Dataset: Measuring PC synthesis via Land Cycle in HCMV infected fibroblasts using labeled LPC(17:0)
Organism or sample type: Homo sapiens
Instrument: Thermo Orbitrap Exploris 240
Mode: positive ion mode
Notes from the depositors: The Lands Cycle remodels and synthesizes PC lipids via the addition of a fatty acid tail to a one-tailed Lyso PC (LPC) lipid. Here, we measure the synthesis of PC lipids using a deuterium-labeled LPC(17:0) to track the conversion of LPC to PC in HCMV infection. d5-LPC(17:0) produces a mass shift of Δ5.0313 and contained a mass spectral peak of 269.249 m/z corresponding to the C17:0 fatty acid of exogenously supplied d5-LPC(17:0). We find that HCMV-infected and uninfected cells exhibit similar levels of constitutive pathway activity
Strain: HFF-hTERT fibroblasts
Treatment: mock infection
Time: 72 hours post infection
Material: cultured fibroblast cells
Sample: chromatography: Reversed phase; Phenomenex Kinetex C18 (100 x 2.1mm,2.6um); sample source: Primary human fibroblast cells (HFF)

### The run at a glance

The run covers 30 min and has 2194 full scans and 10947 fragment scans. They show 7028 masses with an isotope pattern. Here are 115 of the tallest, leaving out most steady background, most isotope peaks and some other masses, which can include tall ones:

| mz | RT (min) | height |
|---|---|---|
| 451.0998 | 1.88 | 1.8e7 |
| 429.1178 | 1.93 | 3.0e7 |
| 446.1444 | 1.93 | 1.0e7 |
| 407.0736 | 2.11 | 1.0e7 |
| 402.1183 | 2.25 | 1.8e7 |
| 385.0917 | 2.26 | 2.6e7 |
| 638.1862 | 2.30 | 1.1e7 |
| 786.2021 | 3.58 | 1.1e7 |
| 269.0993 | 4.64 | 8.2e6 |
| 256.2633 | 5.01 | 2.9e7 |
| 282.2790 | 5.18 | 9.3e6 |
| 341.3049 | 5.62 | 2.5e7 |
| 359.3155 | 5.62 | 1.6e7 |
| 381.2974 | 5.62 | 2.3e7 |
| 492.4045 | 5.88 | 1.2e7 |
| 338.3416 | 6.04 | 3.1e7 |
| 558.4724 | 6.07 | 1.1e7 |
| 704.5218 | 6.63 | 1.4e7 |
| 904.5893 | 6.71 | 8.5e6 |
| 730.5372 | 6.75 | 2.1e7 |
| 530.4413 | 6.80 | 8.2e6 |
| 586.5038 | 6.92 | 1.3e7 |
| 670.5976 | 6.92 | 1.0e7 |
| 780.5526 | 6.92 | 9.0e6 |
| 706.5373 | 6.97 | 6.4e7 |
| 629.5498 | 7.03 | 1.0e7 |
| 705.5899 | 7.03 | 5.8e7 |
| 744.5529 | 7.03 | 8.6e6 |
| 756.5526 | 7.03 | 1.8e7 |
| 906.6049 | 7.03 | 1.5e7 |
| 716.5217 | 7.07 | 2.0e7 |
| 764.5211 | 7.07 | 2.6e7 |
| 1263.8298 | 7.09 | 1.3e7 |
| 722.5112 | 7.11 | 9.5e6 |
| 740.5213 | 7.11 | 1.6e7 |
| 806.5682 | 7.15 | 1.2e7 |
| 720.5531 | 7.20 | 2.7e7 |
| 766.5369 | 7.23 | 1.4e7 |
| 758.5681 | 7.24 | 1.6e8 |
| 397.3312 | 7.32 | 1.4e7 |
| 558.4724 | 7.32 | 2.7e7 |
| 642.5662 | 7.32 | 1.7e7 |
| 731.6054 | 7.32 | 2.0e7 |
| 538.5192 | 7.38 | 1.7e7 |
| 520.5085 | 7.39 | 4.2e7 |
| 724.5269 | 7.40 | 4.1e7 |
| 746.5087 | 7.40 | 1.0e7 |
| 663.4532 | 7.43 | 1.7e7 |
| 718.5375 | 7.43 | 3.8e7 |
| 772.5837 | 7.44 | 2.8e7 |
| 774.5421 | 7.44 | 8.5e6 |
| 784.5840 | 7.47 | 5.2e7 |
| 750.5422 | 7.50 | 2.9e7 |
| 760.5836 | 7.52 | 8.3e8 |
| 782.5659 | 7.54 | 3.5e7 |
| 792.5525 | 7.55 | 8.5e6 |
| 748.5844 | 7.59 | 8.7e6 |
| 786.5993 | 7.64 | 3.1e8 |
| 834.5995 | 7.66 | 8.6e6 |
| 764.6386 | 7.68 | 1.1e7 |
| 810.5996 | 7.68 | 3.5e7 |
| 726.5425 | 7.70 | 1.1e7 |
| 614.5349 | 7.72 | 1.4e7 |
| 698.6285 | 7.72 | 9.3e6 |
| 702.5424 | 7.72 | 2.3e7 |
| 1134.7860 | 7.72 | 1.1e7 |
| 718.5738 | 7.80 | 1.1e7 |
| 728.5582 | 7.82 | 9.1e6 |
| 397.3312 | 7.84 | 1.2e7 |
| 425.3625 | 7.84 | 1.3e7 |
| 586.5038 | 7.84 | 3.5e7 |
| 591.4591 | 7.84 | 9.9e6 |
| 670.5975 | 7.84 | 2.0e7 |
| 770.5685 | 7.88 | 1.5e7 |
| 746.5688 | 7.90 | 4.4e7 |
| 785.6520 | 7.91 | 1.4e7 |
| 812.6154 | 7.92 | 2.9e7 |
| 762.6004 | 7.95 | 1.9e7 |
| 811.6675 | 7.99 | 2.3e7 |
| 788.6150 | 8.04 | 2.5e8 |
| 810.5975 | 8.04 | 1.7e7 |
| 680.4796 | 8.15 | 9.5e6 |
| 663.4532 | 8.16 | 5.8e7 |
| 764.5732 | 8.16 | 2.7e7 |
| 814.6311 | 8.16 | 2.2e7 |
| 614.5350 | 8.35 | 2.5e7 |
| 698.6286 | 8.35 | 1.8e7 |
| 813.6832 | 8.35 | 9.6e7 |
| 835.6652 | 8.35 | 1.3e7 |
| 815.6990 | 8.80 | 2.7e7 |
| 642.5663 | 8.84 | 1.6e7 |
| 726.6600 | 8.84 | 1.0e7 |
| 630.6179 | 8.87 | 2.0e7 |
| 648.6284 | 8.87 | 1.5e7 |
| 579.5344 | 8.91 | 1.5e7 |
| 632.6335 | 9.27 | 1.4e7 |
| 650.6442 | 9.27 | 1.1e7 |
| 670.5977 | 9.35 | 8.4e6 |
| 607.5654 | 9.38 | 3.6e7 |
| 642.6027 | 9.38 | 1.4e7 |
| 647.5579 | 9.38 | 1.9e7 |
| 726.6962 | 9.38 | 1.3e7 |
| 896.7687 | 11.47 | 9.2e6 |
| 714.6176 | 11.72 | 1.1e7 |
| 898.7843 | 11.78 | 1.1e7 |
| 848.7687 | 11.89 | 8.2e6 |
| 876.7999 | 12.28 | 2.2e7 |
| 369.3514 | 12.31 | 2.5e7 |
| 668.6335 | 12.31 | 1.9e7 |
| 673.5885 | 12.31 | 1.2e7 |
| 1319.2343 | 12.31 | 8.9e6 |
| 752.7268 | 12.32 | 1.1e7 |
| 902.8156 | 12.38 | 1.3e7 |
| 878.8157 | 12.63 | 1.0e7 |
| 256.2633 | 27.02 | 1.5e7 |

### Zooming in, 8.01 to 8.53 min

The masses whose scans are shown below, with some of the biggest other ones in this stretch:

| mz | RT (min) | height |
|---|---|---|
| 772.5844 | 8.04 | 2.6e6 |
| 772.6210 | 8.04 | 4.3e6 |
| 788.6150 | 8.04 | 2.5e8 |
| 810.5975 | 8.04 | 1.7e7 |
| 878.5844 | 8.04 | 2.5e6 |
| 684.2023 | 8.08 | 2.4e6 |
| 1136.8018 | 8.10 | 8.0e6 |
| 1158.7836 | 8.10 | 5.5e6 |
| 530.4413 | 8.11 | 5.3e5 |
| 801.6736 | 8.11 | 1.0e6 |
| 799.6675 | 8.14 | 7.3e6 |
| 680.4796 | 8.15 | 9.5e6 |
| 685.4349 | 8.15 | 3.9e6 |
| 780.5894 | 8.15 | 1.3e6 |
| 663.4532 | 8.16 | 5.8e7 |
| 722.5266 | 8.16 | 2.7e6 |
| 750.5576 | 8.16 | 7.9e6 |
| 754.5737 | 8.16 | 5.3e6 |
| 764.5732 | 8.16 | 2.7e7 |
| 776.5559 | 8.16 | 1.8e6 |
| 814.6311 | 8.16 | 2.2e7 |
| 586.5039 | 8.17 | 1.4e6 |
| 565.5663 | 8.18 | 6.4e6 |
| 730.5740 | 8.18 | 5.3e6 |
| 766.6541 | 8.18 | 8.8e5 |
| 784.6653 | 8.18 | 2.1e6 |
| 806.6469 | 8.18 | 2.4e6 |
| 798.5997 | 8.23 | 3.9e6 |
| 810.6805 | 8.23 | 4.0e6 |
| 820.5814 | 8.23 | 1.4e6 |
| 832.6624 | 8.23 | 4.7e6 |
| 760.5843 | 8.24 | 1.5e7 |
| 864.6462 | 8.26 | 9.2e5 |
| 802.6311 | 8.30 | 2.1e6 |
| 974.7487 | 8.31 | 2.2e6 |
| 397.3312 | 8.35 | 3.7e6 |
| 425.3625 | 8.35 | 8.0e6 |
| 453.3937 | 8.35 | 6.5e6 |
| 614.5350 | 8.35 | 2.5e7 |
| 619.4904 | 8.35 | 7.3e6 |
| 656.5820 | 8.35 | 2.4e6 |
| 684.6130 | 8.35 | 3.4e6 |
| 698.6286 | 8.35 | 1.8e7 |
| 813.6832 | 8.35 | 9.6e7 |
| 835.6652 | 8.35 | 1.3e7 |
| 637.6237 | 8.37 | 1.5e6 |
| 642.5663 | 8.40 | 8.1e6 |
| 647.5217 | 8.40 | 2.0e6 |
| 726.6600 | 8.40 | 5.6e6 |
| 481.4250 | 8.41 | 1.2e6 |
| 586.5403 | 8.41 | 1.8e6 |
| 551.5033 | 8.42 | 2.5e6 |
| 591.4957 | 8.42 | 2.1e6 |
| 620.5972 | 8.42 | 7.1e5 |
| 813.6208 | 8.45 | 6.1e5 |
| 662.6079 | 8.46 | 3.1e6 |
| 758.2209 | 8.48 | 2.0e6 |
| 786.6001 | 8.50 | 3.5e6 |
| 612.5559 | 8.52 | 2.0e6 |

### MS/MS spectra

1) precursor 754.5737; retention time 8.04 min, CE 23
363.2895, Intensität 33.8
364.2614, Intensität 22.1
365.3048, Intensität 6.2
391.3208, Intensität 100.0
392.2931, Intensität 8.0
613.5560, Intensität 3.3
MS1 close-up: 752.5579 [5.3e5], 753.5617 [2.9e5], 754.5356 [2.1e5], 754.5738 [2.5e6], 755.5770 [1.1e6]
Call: The ion is C43H81NO7P+. Estimated probability 1.00. Likely class: Glycerophospholipids.
Peak formulas, by exact mass: 363.2895 C23H39O3+ | 364.2614 C18H39NO4P+ | 365.3048 C23H41O3+ | 391.3208 C25H43O3+ | 392.2931 C20H43NO4P+

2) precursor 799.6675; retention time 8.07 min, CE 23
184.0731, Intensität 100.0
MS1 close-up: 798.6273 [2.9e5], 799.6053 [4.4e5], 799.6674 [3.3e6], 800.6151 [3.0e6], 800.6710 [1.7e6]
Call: Likely formula C46H91N2O6P ([M+H]+, ion C46H92N2O6P+). Estimated probability 0.90. Likely class: Sphingolipids.
Peak formulas, by exact mass: 184.0731 C5H15NO4P+

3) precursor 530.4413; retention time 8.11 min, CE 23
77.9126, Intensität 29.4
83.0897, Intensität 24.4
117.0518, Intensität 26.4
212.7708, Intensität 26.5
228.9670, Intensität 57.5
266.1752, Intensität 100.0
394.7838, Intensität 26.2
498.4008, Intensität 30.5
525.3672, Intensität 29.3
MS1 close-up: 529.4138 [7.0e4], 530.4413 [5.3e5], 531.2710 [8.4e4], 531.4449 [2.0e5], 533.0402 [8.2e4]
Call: The ion is C30H60NO6+. A better scan would help confirm this. Much of the strong signal is not assigned to this ion.

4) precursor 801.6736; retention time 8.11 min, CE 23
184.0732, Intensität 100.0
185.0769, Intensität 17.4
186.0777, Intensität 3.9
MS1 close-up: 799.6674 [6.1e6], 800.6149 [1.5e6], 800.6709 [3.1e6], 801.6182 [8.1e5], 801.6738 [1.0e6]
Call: Likely the lipid SM 41:2;O2 (C46H91N2O6P, [M+H]+). The selected precursor is its M+2 isotope peak. Estimated probability 0.84.

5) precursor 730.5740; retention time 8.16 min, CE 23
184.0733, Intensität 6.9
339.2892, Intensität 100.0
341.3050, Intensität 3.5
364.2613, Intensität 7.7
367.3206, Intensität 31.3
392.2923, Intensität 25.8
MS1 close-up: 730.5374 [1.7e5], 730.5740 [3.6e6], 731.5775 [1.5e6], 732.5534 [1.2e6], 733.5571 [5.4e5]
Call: The ion is C41H81NO7P+. Estimated probability 0.99. Likely class: Glycerophospholipids.
Peak formulas, by exact mass: 184.0733 C5H15NO4P+ | 339.2892 C21H39O3+ | 364.2613 C18H39NO4P+ | 367.3206 C23H43O3+ | 392.2923 C20H43NO4P+

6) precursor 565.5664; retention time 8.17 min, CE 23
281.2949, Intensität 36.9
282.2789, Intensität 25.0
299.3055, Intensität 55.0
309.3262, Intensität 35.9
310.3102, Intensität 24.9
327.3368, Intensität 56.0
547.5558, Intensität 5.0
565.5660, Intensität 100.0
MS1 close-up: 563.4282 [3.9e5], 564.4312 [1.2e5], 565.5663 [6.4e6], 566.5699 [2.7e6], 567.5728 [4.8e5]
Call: The ion is C36H73N2O2+. Estimated probability 1.00.
Peak formulas, by exact mass: 281.2949 C18H37N2+ | 282.2789 C18H36NO+ | 299.3055 C18H39N2O+ | 309.3262 C20H41N2+ | 310.3102 C20H40NO+ | 327.3368 C20H43N2O+ | 547.5558 C36H71N2O+ (H2O lost) | 565.5660 precursor

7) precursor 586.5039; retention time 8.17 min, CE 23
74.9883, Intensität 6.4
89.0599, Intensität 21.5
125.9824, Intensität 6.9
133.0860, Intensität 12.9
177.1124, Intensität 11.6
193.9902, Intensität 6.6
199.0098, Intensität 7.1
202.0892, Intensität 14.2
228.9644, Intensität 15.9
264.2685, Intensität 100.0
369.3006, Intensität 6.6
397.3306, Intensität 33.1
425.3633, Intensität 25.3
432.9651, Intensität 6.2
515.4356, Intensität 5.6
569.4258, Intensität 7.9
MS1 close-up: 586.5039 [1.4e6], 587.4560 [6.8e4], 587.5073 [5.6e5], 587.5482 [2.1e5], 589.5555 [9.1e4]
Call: The ion is C34H68NO6+. Estimated probability 1.00. Likely class: Glycerolipids.
Peak formulas, by exact mass: 264.2685 C18H34N+ | 369.3006 C22H41O4+ | 397.3306 C24H45O4+ | 425.3633 C26H49O4+

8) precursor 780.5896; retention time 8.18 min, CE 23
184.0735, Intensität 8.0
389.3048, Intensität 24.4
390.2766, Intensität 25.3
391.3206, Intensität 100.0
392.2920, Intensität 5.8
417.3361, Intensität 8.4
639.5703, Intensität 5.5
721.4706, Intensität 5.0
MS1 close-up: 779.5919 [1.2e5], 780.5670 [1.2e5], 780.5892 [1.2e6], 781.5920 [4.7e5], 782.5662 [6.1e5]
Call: The ion is C45H83NO7P+. Estimated probability 0.98. Likely class: Glycerophospholipids.
Peak formulas, by exact mass: 184.0735 C5H15NO4P+ | 389.3048 C25H41O3+ | 390.2766 C20H41NO4P+ | 391.3206 C25H43O3+ | 392.2920 C20H43NO4P+ | 417.3361 C27H45O3+ | 639.5703 C43H75O3+

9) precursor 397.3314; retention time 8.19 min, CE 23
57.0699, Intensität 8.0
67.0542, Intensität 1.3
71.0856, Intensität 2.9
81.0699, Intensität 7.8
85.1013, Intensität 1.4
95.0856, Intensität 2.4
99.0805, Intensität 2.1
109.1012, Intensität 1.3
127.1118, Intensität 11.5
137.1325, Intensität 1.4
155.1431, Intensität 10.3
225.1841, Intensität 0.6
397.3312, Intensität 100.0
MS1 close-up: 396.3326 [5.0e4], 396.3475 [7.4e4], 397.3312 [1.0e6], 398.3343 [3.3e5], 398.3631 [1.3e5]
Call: The ion is C24H45O4+. Estimated probability 0.99. Likely class: Fatty Acyls. Possibly formed in the source.
Peak formulas, by exact mass: 57.0699 C4H9+ | 67.0542 C5H7+ | 71.0856 C5H11+ | 81.0699 C6H9+ | 85.1013 C6H13+ | 95.0856 C7H11+ | 99.0805 C6H11O+ | 109.1012 C8H13+ | 127.1118 C8H15O+ | 137.1325 C10H17+ | 155.1431 C10H19O+ | 225.1841 C14H25O2+ | 397.3312 precursor

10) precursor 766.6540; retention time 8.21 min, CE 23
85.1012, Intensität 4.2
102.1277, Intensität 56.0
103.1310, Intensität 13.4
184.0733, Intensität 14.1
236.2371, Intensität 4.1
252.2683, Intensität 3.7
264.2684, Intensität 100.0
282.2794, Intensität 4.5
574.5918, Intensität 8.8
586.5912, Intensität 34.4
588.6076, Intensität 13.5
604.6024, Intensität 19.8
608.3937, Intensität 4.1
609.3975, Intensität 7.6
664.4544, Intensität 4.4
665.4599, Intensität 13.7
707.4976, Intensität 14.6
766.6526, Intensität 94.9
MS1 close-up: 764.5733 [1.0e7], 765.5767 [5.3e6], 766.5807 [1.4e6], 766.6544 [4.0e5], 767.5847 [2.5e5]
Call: Likely the lipid HexCer 40:1;O2 (C46H89NO8, [M+H-H2O]+). Estimated probability 0.75. The spectrum may be mixed.
Peak formulas, by exact mass: 85.1012 C6H13+ | 102.1277 C6H16N+ | 236.2371 C16H30N+ | 264.2684 C18H34N+ | 282.2794 C18H36NO+ | 574.5918 C39H76NO+ | 586.5912 C40H76NO+ | 588.6076 C40H78NO+ | 604.6024 C40H78NO2+ | 766.6526 precursor

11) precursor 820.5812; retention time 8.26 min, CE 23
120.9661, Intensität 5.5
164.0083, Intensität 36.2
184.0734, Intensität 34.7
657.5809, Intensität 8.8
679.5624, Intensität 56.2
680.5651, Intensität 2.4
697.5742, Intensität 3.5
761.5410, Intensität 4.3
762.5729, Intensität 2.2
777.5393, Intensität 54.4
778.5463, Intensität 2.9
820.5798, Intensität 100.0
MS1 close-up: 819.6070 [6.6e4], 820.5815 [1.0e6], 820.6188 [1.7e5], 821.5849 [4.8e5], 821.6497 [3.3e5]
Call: The ion is C45H84NNaO8P+. Estimated probability 0.94. Likely class: Glycerophospholipids.
Peak formulas, by exact mass: 164.0083 C2H8NNaO4P+ | 679.5624 C43H76NaO4+ | 777.5393 C43H79NaO8P+ (C2H5N lost) | 820.5798 precursor

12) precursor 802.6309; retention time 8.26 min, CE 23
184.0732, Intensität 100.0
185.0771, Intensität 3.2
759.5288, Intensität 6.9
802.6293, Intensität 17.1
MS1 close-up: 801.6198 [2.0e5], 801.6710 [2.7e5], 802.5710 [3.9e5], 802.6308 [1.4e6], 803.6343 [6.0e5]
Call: Level 3: PC 37:1 | C45H88NO8P | [M+H]+. Sum composition; the individual chains are not resolved.
Peak formulas, by exact mass: 184.0732 C5H15NO4P+ | 802.6293 precursor

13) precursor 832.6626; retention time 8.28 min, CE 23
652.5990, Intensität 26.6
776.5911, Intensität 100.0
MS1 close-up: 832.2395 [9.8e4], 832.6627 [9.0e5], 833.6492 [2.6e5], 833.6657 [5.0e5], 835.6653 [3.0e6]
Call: The ion is C48H91NNaO8+. Another ion of the same compound would help confirm this. Much of the strong signal is not assigned to this ion.

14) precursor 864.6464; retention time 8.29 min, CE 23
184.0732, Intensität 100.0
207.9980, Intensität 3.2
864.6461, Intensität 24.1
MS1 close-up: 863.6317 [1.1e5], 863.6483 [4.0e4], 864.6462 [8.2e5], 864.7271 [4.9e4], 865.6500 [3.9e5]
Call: Likely formula C50H90NO8P ([M+H]+, ion C50H91NO8P+). Estimated probability 0.88. Likely class: Glycerophospholipids.
Peak formulas, by exact mass: 184.0732 C5H15NO4P+ | 864.6461 precursor

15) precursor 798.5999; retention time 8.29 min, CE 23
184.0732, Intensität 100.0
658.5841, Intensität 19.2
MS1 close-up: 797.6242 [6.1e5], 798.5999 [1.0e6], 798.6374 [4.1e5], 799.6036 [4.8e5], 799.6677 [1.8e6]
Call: The ion is C45H85NO8P+. Estimated probability 0.96. Likely class: Glycerophospholipids.
Peak formulas, by exact mass: 184.0732 C5H15NO4P+

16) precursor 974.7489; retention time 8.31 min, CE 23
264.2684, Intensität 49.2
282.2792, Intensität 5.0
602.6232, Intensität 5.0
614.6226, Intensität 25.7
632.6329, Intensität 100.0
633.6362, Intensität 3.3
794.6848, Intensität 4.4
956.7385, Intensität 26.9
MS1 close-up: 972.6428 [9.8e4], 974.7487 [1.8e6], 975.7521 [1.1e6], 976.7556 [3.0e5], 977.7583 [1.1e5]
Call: C54H103NO13, seen as [M+H]+: Hex2Cer 18:1;O2/24:0. Belongs to dihexosylceramide.
Peak formulas, by exact mass: 264.2684 C18H34N+ | 282.2792 C18H36NO+ | 602.6232 C41H80NO+ | 614.6226 C42H80NO+ | 632.6329 C42H82NO2+ | 794.6848 C48H92NO7+

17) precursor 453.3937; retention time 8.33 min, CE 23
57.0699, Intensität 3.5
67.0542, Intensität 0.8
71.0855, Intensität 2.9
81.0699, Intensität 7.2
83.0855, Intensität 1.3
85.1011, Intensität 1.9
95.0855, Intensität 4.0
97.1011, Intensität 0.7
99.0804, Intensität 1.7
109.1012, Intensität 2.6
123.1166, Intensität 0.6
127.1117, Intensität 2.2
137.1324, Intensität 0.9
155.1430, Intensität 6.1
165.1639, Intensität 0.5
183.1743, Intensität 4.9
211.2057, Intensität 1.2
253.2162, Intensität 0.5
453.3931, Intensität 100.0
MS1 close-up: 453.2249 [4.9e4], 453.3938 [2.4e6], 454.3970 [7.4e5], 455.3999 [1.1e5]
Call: The ion is C28H53O4+. Estimated probability 0.94.
Peak formulas, by exact mass: 57.0699 C4H9+ | 67.0542 C5H7+ | 71.0855 C5H11+ | 81.0699 C6H9+ | 83.0855 C6H11+ | 85.1011 C6H13+ | 95.0855 C7H11+ | 97.1011 C7H13+ | 99.0804 C6H11O+ | 109.1012 C8H13+ | 123.1166 C9H15+ | 127.1117 C8H15O+ | 137.1324 C10H17+ | 155.1430 C10H19O+ | 165.1639 C12H21+ | 183.1743 C12H23O+ | 211.2057 C14H27O+ | 253.2162 C16H29O2+ | 453.3931 precursor

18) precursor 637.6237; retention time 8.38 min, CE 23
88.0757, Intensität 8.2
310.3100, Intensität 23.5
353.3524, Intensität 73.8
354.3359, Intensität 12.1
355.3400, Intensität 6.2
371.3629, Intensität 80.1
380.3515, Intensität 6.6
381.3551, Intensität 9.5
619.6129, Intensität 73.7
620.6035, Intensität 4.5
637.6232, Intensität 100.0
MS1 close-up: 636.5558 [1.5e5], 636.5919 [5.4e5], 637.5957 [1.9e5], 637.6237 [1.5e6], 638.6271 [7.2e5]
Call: Likely formula C40H80N2O3 ([M+H]+, ion C40H81N2O3+). Estimated probability 0.99. Likely class: Fatty Acyls.
Peak formulas, by exact mass: 88.0757 C4H10NO+ | 310.3100 C20H40NO+ | 353.3524 C22H45N2O+ | 354.3359 C22H44NO2+ | 371.3629 C22H47N2O2+ | 380.3515 C24H46NO2+ | 619.6129 C40H79N2O2+ (H2O lost) | 637.6232 precursor
Candidates for C40H80N2O3 [M+H]+, with the chance of each: CCCCCCCCCCCCCCCCCC(=O)NCCN(CCO)C(=O)CCCCCCCCCCCCCCCCC 45% | CCCCCCCCCCCCCCCCCC(=O)OCCN(CCN)C(=O)CCCCCCCCCCCCCCCCC (in silico) 8% | other 47%

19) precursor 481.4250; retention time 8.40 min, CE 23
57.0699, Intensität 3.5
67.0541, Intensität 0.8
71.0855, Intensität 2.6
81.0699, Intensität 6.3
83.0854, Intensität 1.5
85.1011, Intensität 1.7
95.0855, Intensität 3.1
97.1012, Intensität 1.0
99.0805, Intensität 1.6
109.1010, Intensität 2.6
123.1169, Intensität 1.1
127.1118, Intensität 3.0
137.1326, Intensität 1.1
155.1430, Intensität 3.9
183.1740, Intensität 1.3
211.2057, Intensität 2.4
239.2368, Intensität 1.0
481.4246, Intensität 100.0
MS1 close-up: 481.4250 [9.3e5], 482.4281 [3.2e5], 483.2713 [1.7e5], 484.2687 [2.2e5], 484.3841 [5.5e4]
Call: The ion is C30H57O4+. Estimated probability 0.99. Likely class: Glycerolipids.
Peak formulas, by exact mass: 57.0699 C4H9+ | 67.0541 C5H7+ | 71.0855 C5H11+ | 81.0699 C6H9+ | 83.0854 C6H11+ | 85.1011 C6H13+ | 95.0855 C7H11+ | 97.1012 C7H13+ | 99.0805 C6H11O+ | 109.1010 C8H13+ | 123.1169 C9H15+ | 127.1118 C8H15O+ | 137.1326 C10H17+ | 155.1430 C10H19O+ | 183.1740 C12H23O+ | 211.2057 C14H27O+ | 239.2368 C16H31O+ | 481.4246 precursor

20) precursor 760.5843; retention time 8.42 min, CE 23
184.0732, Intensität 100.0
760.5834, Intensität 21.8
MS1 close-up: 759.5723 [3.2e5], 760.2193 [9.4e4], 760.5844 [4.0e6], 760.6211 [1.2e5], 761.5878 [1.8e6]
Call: Likely formula C42H82NO8P ([M+H]+, ion C42H83NO8P+). Estimated probability 0.88. Likely class: Glycerophospholipids. A better scan would help confirm this.
Peak formulas, by exact mass: 184.0732 C5H15NO4P+ | 760.5834 precursor

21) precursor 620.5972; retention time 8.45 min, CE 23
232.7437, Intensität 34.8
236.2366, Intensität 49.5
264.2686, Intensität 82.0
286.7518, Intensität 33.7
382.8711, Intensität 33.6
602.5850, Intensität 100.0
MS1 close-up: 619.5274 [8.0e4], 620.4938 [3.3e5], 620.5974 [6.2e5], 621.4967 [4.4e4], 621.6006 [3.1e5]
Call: A weak lead: Cer 40:2;O2, C40H77NO3, [M+H]+. Estimated probability 0.53.
Peak formulas, by exact mass: 236.2366 C16H30N+ | 264.2686 C18H34N+ | 602.5850 C40H76NO2+ (H2O lost)

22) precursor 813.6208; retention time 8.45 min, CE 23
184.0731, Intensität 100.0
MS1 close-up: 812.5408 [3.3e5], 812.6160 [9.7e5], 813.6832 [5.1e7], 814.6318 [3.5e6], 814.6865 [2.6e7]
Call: Likely the lipid PC 38:3 (C46H86NO8P, [M+H]+). The selected precursor is its M+1 isotope peak. Estimated probability 0.86. The spectrum may be mixed.

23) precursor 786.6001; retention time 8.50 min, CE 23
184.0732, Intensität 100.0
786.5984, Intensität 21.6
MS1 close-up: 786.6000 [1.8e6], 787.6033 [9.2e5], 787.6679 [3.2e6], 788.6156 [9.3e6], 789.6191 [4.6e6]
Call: The ion is C44H85NO8P+. Estimated probability 0.95. Likely class: Glycerophospholipids. A better scan would help confirm this.
Peak formulas, by exact mass: 184.0732 C5H15NO4P+ | 786.5984 precursor

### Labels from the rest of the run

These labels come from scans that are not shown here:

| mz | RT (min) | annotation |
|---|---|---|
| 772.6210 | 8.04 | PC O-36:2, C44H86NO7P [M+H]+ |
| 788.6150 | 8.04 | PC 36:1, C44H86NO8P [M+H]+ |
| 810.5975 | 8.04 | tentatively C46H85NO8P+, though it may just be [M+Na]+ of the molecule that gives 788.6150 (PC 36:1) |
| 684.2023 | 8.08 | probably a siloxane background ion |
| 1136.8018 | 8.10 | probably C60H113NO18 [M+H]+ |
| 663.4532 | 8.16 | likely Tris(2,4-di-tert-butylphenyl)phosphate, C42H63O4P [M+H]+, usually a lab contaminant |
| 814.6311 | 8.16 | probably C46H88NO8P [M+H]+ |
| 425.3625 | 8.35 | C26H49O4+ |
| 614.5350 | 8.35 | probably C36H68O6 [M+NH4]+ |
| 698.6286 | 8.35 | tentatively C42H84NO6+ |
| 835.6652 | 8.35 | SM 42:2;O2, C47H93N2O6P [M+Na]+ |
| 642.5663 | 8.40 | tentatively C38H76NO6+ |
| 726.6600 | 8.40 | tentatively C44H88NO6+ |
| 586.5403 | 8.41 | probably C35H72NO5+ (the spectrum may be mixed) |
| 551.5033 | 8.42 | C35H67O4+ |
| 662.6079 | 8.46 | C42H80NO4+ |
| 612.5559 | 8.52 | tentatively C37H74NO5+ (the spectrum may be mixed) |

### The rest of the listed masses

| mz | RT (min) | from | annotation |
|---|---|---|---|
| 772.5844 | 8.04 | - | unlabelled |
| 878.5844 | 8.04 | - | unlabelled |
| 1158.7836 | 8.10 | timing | probably [M+Na]+ of the molecule that gives 1136.8018 (C60H113NO18) |
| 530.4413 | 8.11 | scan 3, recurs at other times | probably C30H60NO6+ (the spectrum may be mixed) (perhaps background, or a peak's tail) |
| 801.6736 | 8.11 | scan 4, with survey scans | probably an isotope peak of 799.6675 |
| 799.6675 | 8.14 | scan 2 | probably C46H91N2O6P [M+H]+ |
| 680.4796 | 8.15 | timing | probably [M+NH4]+ of the molecule that gives 663.4532 (likely Tris(2,4-di-tert-butylphenyl)phosphate), usually a lab contaminant |
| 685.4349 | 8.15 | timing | probably [M+Na]+ of the molecule that gives 663.4532 (likely Tris(2,4-di-tert-butylphenyl)phosphate), usually a lab contaminant |
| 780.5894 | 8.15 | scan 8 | C45H83NO7P+ |
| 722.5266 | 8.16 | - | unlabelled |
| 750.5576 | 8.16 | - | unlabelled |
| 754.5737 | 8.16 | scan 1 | C43H81NO7P+ |
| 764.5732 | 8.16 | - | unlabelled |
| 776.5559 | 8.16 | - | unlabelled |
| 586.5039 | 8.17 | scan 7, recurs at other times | C34H68NO6+ (perhaps background, or a peak's tail) |
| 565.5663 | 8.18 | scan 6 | C36H73N2O2+ |
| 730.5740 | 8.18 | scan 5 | C41H81NO7P+ |
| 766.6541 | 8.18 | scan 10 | likely HexCer 40:1;O2, C46H89NO8 [M+H-H2O]+ (the spectrum may be mixed) |
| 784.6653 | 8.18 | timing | probably [M+H]+ of the molecule that gives 766.6541 (likely HexCer 40:1;O2) |
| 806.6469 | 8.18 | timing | probably [M+Na]+ of the molecule that gives 766.6541 (likely HexCer 40:1;O2) |
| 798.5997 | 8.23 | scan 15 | C45H85NO8P+ |
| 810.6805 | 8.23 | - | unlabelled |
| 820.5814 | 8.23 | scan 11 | C45H84NNaO8P+ |
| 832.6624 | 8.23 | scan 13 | probably C48H91NNaO8+ (the spectrum may be mixed) |
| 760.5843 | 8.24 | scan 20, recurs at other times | probably C42H82NO8P [M+H]+ (perhaps background, or a peak's tail) |
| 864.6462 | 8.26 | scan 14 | probably C50H90NO8P [M+H]+ |
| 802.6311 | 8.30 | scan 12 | PC 37:1, C45H88NO8P [M+H]+ |
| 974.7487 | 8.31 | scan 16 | putatively Hex2Cer 18:1;O2/24:0, C54H103NO13 [M+H]+ |
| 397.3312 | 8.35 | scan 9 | C24H45O4+ |
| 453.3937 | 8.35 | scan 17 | C28H53O4+ |
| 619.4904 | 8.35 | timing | probably [M+Na]+ of the molecule that gives 614.5350 (C36H68O6) |
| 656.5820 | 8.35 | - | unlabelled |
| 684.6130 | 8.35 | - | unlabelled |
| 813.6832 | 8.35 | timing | probably [M+H]+ of the molecule that gives 835.6652 (SM 42:2;O2) |
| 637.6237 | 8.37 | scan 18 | probably C40H80N2O3 [M+H]+ |
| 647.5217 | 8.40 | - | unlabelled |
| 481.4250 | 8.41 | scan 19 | C30H57O4+ |
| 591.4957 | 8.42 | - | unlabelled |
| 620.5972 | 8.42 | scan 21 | tentatively Cer 40:2;O2, C40H77NO3 [M+H]+ |
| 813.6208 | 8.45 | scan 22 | perhaps an isotope peak of C46H87NO8P+ |
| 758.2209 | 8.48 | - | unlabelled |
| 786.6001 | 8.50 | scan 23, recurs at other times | probably C44H85NO8P+ (perhaps background, or a peak's tail) |

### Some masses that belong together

- At 8.10 min, 2 masses probably come from one molecule, C60H113NO18: 1136.8018 [M+H]+ and 1158.7836 [M+Na]+.
- At 8.16 min, 3 masses probably come from one molecule, likely Tris(2,4-di-tert-butylphenyl)phosphate (C42H63O4P), usually a lab contaminant: 663.4532 [M+H]+, 685.4349 [M+Na]+ and 680.4796 [M+NH4]+.
- At 8.18 min, 3 masses probably come from one molecule, likely HexCer 40:1;O2 (C46H89NO8): 766.6541 [M+H-H2O]+, 784.6653 [M+H]+ and 806.6469 [M+Na]+.
- At 8.35 min, 2 masses probably come from one molecule, SM 42:2;O2 (C47H93N2O6P): 835.6652 [M+Na]+ and 813.6832 [M+H]+.
- At 8.35 min, 2 masses probably come from one molecule, C36H68O6: 614.5350 [M+NH4]+ and 619.4904 [M+Na]+.